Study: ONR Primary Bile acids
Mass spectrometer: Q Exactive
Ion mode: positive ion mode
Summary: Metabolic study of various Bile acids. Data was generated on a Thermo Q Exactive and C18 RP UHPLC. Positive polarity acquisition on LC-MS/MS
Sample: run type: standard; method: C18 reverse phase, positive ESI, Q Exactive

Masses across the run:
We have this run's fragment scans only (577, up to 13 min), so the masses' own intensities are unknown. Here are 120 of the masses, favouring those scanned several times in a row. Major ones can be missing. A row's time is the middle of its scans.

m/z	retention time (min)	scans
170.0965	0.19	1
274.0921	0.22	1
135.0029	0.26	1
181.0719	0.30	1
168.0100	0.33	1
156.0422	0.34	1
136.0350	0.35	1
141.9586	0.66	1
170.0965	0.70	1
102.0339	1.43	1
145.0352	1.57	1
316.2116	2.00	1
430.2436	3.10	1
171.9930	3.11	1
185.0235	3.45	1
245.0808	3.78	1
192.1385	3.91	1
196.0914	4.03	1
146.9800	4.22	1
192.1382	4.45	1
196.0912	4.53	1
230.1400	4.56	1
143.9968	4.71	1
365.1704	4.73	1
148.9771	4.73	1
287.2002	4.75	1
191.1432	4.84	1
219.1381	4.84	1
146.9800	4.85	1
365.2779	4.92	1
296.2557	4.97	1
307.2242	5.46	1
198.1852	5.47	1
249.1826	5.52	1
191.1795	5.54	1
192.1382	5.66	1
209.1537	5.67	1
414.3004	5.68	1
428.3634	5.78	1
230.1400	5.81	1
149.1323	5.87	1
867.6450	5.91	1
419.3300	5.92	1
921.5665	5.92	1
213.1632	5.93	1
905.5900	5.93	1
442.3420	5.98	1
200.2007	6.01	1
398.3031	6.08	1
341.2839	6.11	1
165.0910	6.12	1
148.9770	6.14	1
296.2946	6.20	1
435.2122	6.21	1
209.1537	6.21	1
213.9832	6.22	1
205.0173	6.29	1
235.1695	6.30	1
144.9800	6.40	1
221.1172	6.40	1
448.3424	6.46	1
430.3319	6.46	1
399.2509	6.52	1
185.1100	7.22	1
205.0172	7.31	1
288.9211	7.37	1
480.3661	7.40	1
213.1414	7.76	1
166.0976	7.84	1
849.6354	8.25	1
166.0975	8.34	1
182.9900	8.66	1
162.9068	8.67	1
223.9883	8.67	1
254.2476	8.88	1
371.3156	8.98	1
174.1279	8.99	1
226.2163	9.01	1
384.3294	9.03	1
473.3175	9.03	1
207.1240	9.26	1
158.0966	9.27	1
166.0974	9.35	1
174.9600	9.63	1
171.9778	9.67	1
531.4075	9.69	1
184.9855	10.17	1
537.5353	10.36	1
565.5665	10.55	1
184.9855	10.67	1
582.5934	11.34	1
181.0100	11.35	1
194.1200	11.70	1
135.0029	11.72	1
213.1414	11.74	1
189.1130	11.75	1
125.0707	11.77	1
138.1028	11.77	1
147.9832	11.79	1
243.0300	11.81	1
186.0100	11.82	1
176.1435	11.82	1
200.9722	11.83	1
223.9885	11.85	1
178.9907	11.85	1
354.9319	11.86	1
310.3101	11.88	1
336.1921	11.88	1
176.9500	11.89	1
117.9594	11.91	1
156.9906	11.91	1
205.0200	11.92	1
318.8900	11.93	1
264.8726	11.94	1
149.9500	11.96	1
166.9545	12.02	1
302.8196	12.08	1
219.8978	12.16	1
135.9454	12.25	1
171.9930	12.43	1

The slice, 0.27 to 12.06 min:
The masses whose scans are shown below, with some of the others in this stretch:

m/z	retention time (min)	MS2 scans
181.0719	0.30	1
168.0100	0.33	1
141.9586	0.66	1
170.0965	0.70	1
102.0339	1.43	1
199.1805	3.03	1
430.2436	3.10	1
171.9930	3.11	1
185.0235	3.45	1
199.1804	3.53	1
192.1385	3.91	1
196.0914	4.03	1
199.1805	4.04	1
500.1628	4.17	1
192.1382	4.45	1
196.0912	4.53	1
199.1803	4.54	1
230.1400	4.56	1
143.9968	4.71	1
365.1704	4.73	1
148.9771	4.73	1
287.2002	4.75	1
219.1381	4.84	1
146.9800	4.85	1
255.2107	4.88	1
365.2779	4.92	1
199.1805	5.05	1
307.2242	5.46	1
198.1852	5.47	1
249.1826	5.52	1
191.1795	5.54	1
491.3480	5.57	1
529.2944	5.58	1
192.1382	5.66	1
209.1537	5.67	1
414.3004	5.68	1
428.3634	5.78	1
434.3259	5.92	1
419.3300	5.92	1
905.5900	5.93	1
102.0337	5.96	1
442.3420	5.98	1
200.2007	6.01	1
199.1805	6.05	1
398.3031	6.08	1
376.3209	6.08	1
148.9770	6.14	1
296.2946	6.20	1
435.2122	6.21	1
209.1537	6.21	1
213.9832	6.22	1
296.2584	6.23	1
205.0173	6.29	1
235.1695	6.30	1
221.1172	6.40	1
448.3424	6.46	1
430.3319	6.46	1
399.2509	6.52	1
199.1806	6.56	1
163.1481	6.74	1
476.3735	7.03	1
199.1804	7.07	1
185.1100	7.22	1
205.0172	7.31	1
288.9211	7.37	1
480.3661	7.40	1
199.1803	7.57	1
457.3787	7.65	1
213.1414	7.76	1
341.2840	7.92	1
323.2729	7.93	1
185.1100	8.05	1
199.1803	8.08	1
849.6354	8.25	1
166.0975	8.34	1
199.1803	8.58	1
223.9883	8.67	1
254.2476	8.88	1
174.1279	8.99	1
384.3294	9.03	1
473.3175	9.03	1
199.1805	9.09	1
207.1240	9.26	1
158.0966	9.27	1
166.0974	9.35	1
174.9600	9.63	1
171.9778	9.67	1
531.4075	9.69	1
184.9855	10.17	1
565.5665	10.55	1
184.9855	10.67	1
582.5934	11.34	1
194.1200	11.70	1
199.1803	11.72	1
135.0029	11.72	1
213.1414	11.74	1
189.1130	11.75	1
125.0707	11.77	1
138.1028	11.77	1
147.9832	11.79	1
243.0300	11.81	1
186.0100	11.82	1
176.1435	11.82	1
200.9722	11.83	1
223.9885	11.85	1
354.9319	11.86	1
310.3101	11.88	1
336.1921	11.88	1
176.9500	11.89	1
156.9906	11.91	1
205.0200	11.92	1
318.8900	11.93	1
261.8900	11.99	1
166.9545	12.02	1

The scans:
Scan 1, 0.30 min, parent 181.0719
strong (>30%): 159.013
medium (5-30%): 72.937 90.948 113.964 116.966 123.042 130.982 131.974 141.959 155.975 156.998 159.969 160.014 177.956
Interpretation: Ion formula probably C7H9N4O2+. The call may need more than this one scan. Some main peaks are unassigned, so the spectrum may be mixed.

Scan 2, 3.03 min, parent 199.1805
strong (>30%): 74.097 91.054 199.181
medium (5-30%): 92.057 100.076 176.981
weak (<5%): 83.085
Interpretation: C11H23N2O+; most likely C11H22N2O as [M+H]+. No structure assigned. Estimated probability 0.94. Likely class: Organic carbonic acids and derivatives.
Peak formulas, by exact mass:
- 74.097: C4H12N+
- 83.085: C6H11+
- 91.054: C7H7+
- 100.076: C5H10NO+
- 199.181: C11H23N2O+ precursor
Candidates for C11H22N2O [M+H]+, with the chance of each:
- 3-cyclohexyl-1,1-diethylurea, CCN(CC)C(=O)NC1CCCCC1 (0.21)
- none of these (0.79)

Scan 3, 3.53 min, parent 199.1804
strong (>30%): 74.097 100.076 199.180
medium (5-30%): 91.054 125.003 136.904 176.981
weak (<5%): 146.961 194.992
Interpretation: C11H23N2O+; most likely C11H22N2O as [M+H]+. No structure assigned. Estimated probability 0.95. Likely class: Organic carbonic acids and derivatives.
Peak formulas, by exact mass:
- 74.097: C4H12N+
- 91.054: C7H7+
- 100.076: C5H10NO+
- 199.180: C11H23N2O+ precursor
Candidates for C11H22N2O [M+H]+, with the chance of each:
- 3-cyclohexyl-1,1-diethylurea, CCN(CC)C(=O)NC1CCCCC1 (0.21)
- none of these (0.79)

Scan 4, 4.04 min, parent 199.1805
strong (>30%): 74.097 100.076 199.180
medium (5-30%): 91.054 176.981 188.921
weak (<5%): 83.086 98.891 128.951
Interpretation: C11H23N2O+; most likely C11H22N2O as [M+H]+. No structure assigned. Estimated probability 0.93.
Peak formulas, by exact mass:
- 74.097: C4H12N+
- 83.086: C6H11+
- 91.054: C7H7+
- 100.076: C5H10NO+
- 199.180: C11H23N2O+ precursor
Candidates for C11H22N2O [M+H]+, with the chance of each:
- 3-cyclohexyl-1,1-diethylurea, CCN(CC)C(=O)NC1CCCCC1 (0.20)
- none of these (0.80)

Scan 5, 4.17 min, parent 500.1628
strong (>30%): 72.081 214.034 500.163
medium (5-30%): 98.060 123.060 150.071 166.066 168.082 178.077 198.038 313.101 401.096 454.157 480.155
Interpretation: Neutral formula C23H25F4N3O3S ([M+H]+); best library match PFI-2, SMILES O=C(C(Cc1cccc(C(F)(F)F)c1)NS(=O)(=O)c1cc(F)c2c(c1)CCNC2)N1CCCC1. Compound class: Organic acids and derivatives / Carboxylic acids and derivatives.
Peak formulas, by exact mass:
- 72.081: C4H10N+ (piece *N1CCCC1)
- 98.060: C5H8NO+ (piece *C(=O)N1CCCC1)
- 166.066: C9H9FNO+
- 178.077: C9H9FN3+
- 198.038: C9H9FNOS+
- 313.101: C14H18FN2O3S+
- 454.157: C22H24F4N3OS+
- 500.163: C23H26F4N3O3S+ precursor

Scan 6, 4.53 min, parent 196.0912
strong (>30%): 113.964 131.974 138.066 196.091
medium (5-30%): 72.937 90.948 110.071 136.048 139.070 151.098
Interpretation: Reads as iron adduct ion (FeC10H20+). Estimated probability 0.54.

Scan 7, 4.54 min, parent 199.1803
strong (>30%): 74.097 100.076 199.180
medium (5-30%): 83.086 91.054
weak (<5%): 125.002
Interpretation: C11H23N2O+; most likely C11H22N2O as [M+H]+. No structure assigned. Estimated probability 0.95. Likely class: Organic carbonic acids and derivatives.
Peak formulas, by exact mass:
- 74.097: C4H12N+
- 83.086: C6H11+
- 91.054: C7H7+
- 100.076: C5H10NO+
- 199.180: C11H23N2O+ precursor
Candidates for C11H22N2O [M+H]+, with the chance of each:
- 3-cyclohexyl-1,1-diethylurea, CCN(CC)C(=O)NC1CCCCC1 (0.20)
- none of these (0.80)

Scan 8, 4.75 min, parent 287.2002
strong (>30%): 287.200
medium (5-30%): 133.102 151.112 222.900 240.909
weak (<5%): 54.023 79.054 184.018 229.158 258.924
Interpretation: Unassigned.

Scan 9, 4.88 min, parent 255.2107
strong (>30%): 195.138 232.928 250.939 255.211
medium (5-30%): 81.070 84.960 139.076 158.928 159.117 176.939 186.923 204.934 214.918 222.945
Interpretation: Ion formula C19H27+; adduct and structure open. This scan alone may not settle the call. Some main peaks are unassigned, so the spectrum may be mixed.

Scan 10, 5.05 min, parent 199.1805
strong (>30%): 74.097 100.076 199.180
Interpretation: C11H23N2O+; most likely C11H22N2O as [M+H]+. No structure assigned. Estimated probability 0.95.
Peak formulas, by exact mass:
- 74.097: C4H12N+
- 100.076: C5H10NO+
- 199.180: C11H23N2O+ precursor
Candidates for C11H22N2O [M+H]+, with the chance of each:
- 3-cyclohexyl-1,1-diethylurea, CCN(CC)C(=O)NC1CCCCC1 (0.20)
- none of these (0.80)

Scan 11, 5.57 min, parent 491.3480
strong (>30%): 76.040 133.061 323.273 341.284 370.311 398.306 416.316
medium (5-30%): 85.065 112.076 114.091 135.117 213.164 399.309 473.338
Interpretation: C28H47N2O5+; most likely C28H46N2O5 as [M+H]+. No structure assigned. Estimated probability 0.94. Likely class: Steroids and steroid derivatives.
Peak formulas, by exact mass:
- 76.040: C2H6NO2+
- 85.065: C5H9O+
- 112.076: C6H10NO+
- 114.091: C6H12NO+
- 133.061: C4H9N2O3+
- 135.117: C10H15+
- 213.164: C16H21+
- 323.273: C24H35+
- 341.284: C24H37O+
- 370.311: C25H40NO+
- 398.306: C26H40NO2+
- 416.316: C26H42NO3+
- 473.338: C28H45N2O4+
Candidates for C28H46N2O5 [M+H]+, with the chance of each:
- CC(CCC(=O)NCC(=O)NCC(=O)O)C1CCC2C3CCC4CC(O)CCC4(C)C3CCC12C (in silico) (0.08)
- CC(CCC(=O)NCC(=O)O)C1CCC2C3CCC4CC(NCC(=O)O)CCC4(C)C3CCC12C (0.06)
- none of these (0.86)

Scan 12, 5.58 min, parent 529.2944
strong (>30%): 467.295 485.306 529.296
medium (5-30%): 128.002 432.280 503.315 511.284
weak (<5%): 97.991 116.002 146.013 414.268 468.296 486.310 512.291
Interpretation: Mass differences fit H2O to 511.284, CO2 to 485.306.

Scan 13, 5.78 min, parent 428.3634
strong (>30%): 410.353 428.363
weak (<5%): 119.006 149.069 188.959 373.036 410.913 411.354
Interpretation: Ion formula probably C27H46N3O+. Estimated probability 0.65.
Peak formulas, by exact mass:
- 410.353: C27H44N3+
- 428.363: C27H46N3O+ precursor

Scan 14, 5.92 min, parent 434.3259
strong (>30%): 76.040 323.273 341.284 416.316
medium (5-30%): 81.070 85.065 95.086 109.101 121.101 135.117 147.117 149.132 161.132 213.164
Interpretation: Glycolithocholic acid, C26H43NO4, [M+H]+, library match (level 2). SMILES CC(CCC(=O)NCC(=O)O)C1CCC2C3CCC4CC(O)CCC4(C)C3CCC12C. Compound class: Lipids and lipid-like molecules / Steroids and steroid derivatives.
Peak formulas, by exact mass:
- 76.040: C2H6NO2+
- 81.070: C6H9+
- 85.065: C5H9O+
- 95.086: C7H11+
- 109.101: C8H13+
- 121.101: C9H13+
- 135.117: C10H15+
- 147.117: C11H15+
- 149.132: C11H17+
- 161.132: C12H17+
- 213.164: C16H21+
- 323.273: C24H35+
- 341.284: C24H37O+
- 416.316: C26H42NO3+

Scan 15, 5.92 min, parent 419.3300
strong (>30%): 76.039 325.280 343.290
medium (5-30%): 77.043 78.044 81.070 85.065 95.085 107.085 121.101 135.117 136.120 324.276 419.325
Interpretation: Unknown.

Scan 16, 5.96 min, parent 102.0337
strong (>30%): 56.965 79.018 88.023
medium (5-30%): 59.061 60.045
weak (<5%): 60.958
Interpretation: No annotation.

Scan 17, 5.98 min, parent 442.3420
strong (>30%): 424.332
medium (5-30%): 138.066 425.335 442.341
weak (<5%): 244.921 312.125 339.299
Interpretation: Formula candidates: C27H44N3O2+ 0.42; C23H50NNaO3P+ 0.11. Mass differences fit H2O to 424.332.

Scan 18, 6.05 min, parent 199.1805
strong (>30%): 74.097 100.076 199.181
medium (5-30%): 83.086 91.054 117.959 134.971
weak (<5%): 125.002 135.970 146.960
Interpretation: C11H23N2O+; most likely C11H22N2O as [M+H]+. No structure assigned. Estimated probability 0.92. Likely class: Organic carbonic acids and derivatives.
Peak formulas, by exact mass:
- 74.097: C4H12N+
- 83.086: C6H11+
- 91.054: C7H7+
- 100.076: C5H10NO+
- 199.181: C11H23N2O+ precursor
Candidates for C11H22N2O [M+H]+, with the chance of each:
- 3-cyclohexyl-1,1-diethylurea, CCN(CC)C(=O)NC1CCCCC1 (0.20)
- none of these (0.80)

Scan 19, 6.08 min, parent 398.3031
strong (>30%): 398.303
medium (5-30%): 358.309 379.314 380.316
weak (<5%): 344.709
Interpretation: Ion formula C24H41NNaO2+; adduct and structure open. Another ion of the same compound would help confirm this.

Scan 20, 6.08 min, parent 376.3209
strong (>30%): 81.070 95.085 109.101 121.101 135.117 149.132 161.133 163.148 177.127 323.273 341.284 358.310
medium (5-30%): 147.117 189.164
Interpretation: Tentatively CC(CCC(N)=O)C1CCC2C3CCC4CC(O)CCC4(C)C3CCC12C or a related isomer (C24H41NO2, [M+H]+). Estimated probability 0.52. Likely class: Steroids and steroid derivatives.
Peak formulas, by exact mass:
- 81.070: C6H9+
- 95.085: C7H11+
- 109.101: C8H13+
- 121.101: C9H13+
- 135.117: C10H15+
- 147.117: C11H15+
- 149.132: C11H17+
- 161.133: C12H17+
- 163.148: C12H19+
- 177.127: C12H17O+
- 189.164: C14H21+
- 323.273: C24H35+
- 341.284: C24H37O+
- 358.310: C24H40NO+
Candidates for C24H41NO2 [M+H]+, with the chance of each:
- CC(CCC(N)=O)C1CCC2C3CCC4CC(O)CCC4(C)C3CCC12C (0.36)
- CC(CCC(N)=O)C1CCC2C3C(O)CC4CCCCC4(C)C3CCC12C (0.13)
- none of these (0.51)

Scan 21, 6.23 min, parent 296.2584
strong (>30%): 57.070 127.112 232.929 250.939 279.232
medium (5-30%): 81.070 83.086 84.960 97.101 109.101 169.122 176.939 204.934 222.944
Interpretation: Ion formula probably C18H34NO2+. Some main peaks are unassigned, so the spectrum may be mixed.

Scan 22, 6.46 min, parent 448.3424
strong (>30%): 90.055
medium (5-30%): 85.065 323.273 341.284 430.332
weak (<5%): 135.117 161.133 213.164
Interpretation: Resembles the [M+H]+ spectrum of Glycolithocholic acid (CC(CCC(=O)NCC(=O)O)C1CCC2C3CCC4CC(O)CCC4(C)C3CCC12C, m/z 434.3265); the precursor differs by +CH2. (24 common, 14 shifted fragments) Formula C27H45NO4, [M+H]+. Likely change: one more CH2 (methylated form or homolog). Treat the relationship as a lead only.
Peak formulas, by exact mass:
- 85.065: C5H9O+
- 90.055: C3H8NO2+
- 135.117: C10H15+
- 161.133: C12H17+
- 213.164: C16H21+
- 323.273: C24H35+
- 341.284: C24H37O+

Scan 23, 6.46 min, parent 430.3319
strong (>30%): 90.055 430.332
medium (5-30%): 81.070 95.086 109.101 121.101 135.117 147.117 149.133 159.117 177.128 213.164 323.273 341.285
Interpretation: Elutes with scan 22, and together they fit one molecule, C27H45NO4, as [M+H]+ there and [M+H-H2O]+ here. The ion is then C27H44NO3+.
Peak formulas, by exact mass:
- 81.070: C6H9+
- 90.055: C3H8NO2+
- 95.086: C7H11+
- 109.101: C8H13+
- 121.101: C9H13+
- 135.117: C10H15+
- 147.117: C11H15+
- 149.133: C11H17+
- 159.117: C12H15+
- 177.128: C12H17O+
- 213.164: C16H21+
- 323.273: C24H35+
- 341.285: C24H37O+
- 430.332: C27H44NO3+ precursor

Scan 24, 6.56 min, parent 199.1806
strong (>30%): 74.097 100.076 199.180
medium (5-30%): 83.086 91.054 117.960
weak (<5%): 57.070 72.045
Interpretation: C11H23N2O+; most likely C11H22N2O as [M+H]+. No structure assigned. Estimated probability 0.93. Likely class: Organic carbonic acids and derivatives.
Peak formulas, by exact mass:
- 57.070: C4H9+
- 72.045: C3H6NO+
- 74.097: C4H12N+
- 83.086: C6H11+
- 91.054: C7H7+
- 100.076: C5H10NO+
- 199.180: C11H23N2O+ precursor
Candidates for C11H22N2O [M+H]+, with the chance of each:
- 3-cyclohexyl-1,1-diethylurea, CCN(CC)C(=O)NC1CCCCC1 (0.20)
- none of these (0.80)

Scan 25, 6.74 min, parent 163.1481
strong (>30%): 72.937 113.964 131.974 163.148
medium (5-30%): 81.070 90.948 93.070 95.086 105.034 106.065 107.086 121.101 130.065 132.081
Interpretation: Ion formula C12H19+; adduct and structure open. This scan alone may not settle the call. Some main peaks are unassigned, so the spectrum may be mixed.

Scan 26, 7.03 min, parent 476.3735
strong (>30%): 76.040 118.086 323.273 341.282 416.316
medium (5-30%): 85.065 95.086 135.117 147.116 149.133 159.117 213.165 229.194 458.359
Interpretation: Ion formula C29H50NO4+; adduct and structure open. Estimated probability 0.99. Likely class: Steroids and steroid derivatives.
Peak formulas, by exact mass:
- 76.040: C2H6NO2+
- 85.065: C5H9O+
- 95.086: C7H11+
- 118.086: C5H12NO2+
- 135.117: C10H15+
- 147.116: C11H15+
- 149.133: C11H17+
- 159.117: C12H15+
- 213.165: C16H21+
- 229.194: C17H25+
- 416.316: C26H42NO3+

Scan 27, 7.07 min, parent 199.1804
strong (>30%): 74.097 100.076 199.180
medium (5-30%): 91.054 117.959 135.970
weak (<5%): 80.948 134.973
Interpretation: C11H23N2O+; most likely C11H22N2O as [M+H]+. No structure assigned. Estimated probability 0.97. Likely class: Organic carbonic acids and derivatives.
Peak formulas, by exact mass:
- 74.097: C4H12N+
- 91.054: C7H7+
- 100.076: C5H10NO+
- 199.180: C11H23N2O+ precursor
Candidates for C11H22N2O [M+H]+, with the chance of each:
- 3-cyclohexyl-1,1-diethylurea, CCN(CC)C(=O)NC1CCCCC1 (0.27)
- none of these (0.73)

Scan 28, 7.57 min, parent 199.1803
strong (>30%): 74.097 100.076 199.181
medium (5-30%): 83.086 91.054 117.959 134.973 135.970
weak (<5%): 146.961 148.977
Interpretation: C11H23N2O+; most likely C11H22N2O as [M+H]+. No structure assigned. Estimated probability 0.92. Likely class: Organic carbonic acids and derivatives.
Peak formulas, by exact mass:
- 74.097: C4H12N+
- 83.086: C6H11+
- 91.054: C7H7+
- 100.076: C5H10NO+
- 199.181: C11H23N2O+ precursor
Candidates for C11H22N2O [M+H]+, with the chance of each:
- 3-cyclohexyl-1,1-diethylurea, CCN(CC)C(=O)NC1CCCCC1 (0.38)
- none of these (0.62)

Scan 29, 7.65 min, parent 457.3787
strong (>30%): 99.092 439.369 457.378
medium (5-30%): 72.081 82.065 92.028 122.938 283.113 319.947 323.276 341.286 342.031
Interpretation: Ion formula probably C29H49N2O2+. Estimated probability 0.78.
Peak formulas, by exact mass:
- 72.081: C4H10N+
- 82.065: C5H8N+
- 99.092: C5H11N2+
- 439.369: C29H47N2O+
- 457.378: C29H49N2O2+ precursor

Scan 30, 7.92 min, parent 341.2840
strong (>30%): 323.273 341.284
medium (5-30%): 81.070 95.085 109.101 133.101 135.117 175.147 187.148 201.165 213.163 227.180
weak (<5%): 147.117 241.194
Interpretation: Ion formula C24H37O+; adduct and structure open. Estimated probability 1.00. Likely class: Steroids and steroid derivatives.
Peak formulas, by exact mass:
- 81.070: C6H9+
- 95.085: C7H11+
- 109.101: C8H13+
- 133.101: C10H13+
- 135.117: C10H15+
- 147.117: C11H15+
- 187.148: C14H19+
- 213.163: C16H21+
- 227.180: C17H23+
- 323.273: C24H35+
- 341.284: C24H37O+ precursor

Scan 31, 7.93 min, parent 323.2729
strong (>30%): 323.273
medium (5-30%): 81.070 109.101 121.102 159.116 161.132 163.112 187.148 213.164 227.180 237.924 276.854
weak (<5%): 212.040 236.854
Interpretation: Ion formula probably C24H35+. Another ion of the same compound would help confirm this. Estimated probability 0.67.
Peak formulas, by exact mass:
- 81.070: C6H9+
- 109.101: C8H13+
- 121.102: C9H13+
- 159.116: C12H15+
- 161.132: C12H17+
- 187.148: C14H19+
- 213.164: C16H21+
- 227.180: C17H23+
- 323.273: C24H35+ precursor

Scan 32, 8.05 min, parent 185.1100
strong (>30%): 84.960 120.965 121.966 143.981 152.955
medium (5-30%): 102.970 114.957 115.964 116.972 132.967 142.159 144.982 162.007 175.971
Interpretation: Likely inorganic or metal-containing ion. This scan alone may not settle the call. Estimated probability 0.78.

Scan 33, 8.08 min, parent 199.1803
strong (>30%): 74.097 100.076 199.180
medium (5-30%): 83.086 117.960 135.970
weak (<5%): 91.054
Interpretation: C11H23N2O+; most likely C11H22N2O as [M+H]+. No structure assigned. Estimated probability 0.96.
Peak formulas, by exact mass:
- 74.097: C4H12N+
- 83.086: C6H11+
- 91.054: C7H7+
- 100.076: C5H10NO+
- 199.180: C11H23N2O+ precursor
Candidates for C11H22N2O [M+H]+, with the chance of each:
- 3-cyclohexyl-1,1-diethylurea, CCN(CC)C(=O)NC1CCCCC1 (0.27)
- none of these (0.73)

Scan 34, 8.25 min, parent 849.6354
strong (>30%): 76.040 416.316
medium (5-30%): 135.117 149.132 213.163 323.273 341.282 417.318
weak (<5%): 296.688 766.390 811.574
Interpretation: No confident match or formula.

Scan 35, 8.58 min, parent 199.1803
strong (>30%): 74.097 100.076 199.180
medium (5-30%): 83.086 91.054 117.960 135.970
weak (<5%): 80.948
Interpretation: C11H23N2O+; most likely C11H22N2O as [M+H]+. No structure assigned. Estimated probability 0.96. Likely class: Organic carbonic acids and derivatives.
Peak formulas, by exact mass:
- 74.097: C4H12N+
- 83.086: C6H11+
- 91.054: C7H7+
- 100.076: C5H10NO+
- 199.180: C11H23N2O+ precursor
Candidates for C11H22N2O [M+H]+, with the chance of each:
- 3-cyclohexyl-1,1-diethylurea, CCN(CC)C(=O)NC1CCCCC1 (0.27)
- none of these (0.73)

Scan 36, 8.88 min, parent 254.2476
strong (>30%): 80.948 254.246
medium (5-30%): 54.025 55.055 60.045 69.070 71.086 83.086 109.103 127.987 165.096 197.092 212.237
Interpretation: Mass differences fit C2H2O to 212.237.

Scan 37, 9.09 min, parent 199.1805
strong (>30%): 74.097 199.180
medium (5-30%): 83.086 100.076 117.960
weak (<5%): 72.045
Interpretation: C11H23N2O+; most likely C11H22N2O as [M+H]+. No structure assigned. Estimated probability 0.95. Likely class: Organic carbonic acids and derivatives.
Peak formulas, by exact mass:
- 72.045: C3H6NO+
- 74.097: C4H12N+
- 83.086: C6H11+
- 100.076: C5H10NO+
- 199.180: C11H23N2O+ precursor
Candidates for C11H22N2O [M+H]+, with the chance of each:
- 3-cyclohexyl-1,1-diethylurea, CCN(CC)C(=O)NC1CCCCC1 (0.20)
- none of these (0.80)

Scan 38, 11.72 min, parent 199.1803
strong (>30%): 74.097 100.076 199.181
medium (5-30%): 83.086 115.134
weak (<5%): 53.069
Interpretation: C11H23N2O+; most likely C11H22N2O as [M+H]+. No structure assigned. Estimated probability 0.95. Likely class: Organic carbonic acids and derivatives.
Peak formulas, by exact mass:
- 74.097: C4H12N+
- 83.086: C6H11+
- 100.076: C5H10NO+
- 199.181: C11H23N2O+ precursor
Candidates for C11H22N2O [M+H]+, with the chance of each:
- 3-cyclohexyl-1,1-diethylurea, CCN(CC)C(=O)NC1CCCCC1 (0.20)
- none of these (0.80)

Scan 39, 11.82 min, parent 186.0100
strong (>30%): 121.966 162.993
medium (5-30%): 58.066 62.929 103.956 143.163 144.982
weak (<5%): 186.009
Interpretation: Likely inorganic or metal-containing ion. Estimated probability 0.80.

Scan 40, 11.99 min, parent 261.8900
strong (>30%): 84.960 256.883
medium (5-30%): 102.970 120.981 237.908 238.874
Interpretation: Likely inorganic or metal-containing ion. Estimated probability 0.80.

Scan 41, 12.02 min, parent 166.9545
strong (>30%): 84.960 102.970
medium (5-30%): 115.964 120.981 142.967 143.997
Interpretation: Likely inorganic or metal-containing ion. Estimated probability 0.80.

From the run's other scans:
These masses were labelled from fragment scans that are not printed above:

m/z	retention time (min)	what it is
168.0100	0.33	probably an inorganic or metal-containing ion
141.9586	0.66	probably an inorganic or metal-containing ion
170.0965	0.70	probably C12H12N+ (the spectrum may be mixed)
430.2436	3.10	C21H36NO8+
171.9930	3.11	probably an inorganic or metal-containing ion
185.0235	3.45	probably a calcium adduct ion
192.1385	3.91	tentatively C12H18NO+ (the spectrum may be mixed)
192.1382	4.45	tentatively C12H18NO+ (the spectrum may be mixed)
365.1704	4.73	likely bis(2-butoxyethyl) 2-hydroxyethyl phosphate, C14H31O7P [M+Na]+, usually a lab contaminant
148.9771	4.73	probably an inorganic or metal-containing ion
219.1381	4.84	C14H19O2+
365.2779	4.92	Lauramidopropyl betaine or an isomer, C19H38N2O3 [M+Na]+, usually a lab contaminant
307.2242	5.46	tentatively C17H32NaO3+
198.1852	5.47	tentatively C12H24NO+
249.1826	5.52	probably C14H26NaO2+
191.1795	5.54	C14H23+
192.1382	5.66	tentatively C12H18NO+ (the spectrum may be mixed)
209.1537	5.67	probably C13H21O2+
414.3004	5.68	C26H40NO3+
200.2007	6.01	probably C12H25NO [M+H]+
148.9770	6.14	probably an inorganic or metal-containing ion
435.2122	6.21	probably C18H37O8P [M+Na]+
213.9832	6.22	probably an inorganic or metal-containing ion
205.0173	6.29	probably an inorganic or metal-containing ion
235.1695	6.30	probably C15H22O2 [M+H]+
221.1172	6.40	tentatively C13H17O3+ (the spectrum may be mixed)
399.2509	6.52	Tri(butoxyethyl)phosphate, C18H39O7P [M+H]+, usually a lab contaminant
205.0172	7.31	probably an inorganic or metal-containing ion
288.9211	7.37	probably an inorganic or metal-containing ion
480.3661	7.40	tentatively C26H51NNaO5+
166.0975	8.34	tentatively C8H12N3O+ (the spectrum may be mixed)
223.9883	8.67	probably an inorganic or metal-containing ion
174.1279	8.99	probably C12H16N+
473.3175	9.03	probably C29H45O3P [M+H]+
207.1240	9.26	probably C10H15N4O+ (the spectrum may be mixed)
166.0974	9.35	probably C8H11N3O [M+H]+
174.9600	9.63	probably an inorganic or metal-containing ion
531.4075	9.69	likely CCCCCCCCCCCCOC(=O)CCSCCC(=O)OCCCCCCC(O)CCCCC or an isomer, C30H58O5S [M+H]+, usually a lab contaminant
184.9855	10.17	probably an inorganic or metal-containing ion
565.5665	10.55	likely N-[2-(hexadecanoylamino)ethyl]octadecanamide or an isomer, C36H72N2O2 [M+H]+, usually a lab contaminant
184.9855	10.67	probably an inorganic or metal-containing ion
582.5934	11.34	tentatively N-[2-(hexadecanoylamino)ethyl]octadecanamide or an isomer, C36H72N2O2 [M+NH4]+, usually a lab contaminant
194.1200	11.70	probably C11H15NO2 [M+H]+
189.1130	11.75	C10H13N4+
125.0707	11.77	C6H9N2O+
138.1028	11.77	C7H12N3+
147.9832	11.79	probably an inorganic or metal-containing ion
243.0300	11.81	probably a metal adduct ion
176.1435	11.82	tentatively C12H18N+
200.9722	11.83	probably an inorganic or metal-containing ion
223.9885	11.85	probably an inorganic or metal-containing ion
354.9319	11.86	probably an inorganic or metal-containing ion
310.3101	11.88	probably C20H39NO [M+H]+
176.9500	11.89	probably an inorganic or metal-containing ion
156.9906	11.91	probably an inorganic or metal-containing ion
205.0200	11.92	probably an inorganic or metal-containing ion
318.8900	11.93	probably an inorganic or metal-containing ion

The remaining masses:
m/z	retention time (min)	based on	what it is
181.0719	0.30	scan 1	tentatively C7H9N4O2+ (the spectrum may be mixed)
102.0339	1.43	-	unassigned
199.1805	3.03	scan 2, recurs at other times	probably C11H22N2O [M+H]+ (perhaps background, or a peak's tail)
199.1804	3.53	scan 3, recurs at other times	probably C11H22N2O [M+H]+ (perhaps background, or a peak's tail)
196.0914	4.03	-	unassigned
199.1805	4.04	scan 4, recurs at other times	probably C11H22N2O [M+H]+ (perhaps background, or a peak's tail)
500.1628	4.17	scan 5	putatively PFI-2, C23H25F4N3O3S [M+H]+
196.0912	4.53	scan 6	probably an iron adduct ion
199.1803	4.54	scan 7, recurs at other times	probably C11H22N2O [M+H]+ (perhaps background, or a peak's tail)
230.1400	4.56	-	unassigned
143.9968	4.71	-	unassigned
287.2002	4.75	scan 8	unassigned
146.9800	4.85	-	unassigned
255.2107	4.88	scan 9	probably C19H27+ (the spectrum may be mixed)
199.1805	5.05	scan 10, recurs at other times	probably C11H22N2O [M+H]+ (perhaps background, or a peak's tail)
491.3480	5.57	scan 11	probably C28H46N2O5 [M+H]+
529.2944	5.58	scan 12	unassigned
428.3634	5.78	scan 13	tentatively C27H46N3O+
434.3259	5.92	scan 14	putatively Glycolithocholic acid, C26H43NO4 [M+H]+
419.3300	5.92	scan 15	unassigned
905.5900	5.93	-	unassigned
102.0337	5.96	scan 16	unassigned
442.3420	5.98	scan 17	unassigned
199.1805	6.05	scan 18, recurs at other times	probably C11H22N2O [M+H]+ (perhaps background, or a peak's tail)
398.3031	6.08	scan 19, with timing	probably [M+Na]+ of the molecule that gives 376.3209 (tentatively CC(CCC(N)=O)C1CCC2C3CCC4CC(O)CCC4(C)C3CCC12C or an isomer)
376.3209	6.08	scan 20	tentatively CC(CCC(N)=O)C1CCC2C3CCC4CC(O)CCC4(C)C3CCC12C or an isomer, C24H41NO2 [M+H]+
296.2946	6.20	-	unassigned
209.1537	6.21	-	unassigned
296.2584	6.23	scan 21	tentatively C18H34NO2+ (the spectrum may be mixed)
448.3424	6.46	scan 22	probably C27H45NO4 [M+H]+
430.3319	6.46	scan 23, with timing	probably [M+H-H2O]+ of the molecule that gives 448.3424 (C27H45NO4)
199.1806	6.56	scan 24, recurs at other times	probably C11H22N2O [M+H]+ (perhaps background, or a peak's tail)
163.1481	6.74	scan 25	probably C12H19+ (the spectrum may be mixed)
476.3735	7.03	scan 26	C29H50NO4+
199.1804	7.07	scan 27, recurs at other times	probably C11H22N2O [M+H]+ (perhaps background, or a peak's tail)
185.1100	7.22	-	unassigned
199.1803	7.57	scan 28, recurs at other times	probably C11H22N2O [M+H]+ (perhaps background, or a peak's tail)
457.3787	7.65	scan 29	tentatively C29H49N2O2+
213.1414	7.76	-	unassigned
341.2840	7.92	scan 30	C24H37O+
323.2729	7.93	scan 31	tentatively C24H35+
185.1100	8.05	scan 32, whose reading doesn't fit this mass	unassigned
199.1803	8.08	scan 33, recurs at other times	probably C11H22N2O [M+H]+ (perhaps background, or a peak's tail)
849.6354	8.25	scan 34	unassigned
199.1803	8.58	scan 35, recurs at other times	probably C11H22N2O [M+H]+ (perhaps background, or a peak's tail)
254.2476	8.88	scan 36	unassigned
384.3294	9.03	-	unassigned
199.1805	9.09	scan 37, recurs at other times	probably C11H22N2O [M+H]+ (perhaps background, or a peak's tail)
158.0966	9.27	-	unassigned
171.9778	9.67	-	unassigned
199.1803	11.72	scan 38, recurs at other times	probably C11H22N2O [M+H]+ (perhaps background, or a peak's tail)
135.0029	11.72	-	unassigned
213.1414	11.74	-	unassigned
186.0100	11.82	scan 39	probably an inorganic or metal-containing ion
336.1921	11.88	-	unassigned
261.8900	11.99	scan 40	probably an inorganic or metal-containing ion
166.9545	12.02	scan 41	probably an inorganic or metal-containing ion

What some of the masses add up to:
- At 6.08 min, 2 masses probably come from one molecule, tentatively CC(CCC(N)=O)C1CCC2C3CCC4CC(O)CCC4(C)C3CCC12C or an isomer (C24H41NO2): 376.3209 [M+H]+ and 398.3031 [M+Na]+.
- At 6.46 min, 2 masses probably come from one molecule, C27H45NO4: 448.3424 [M+H]+ and 430.3319 [M+H-H2O]+.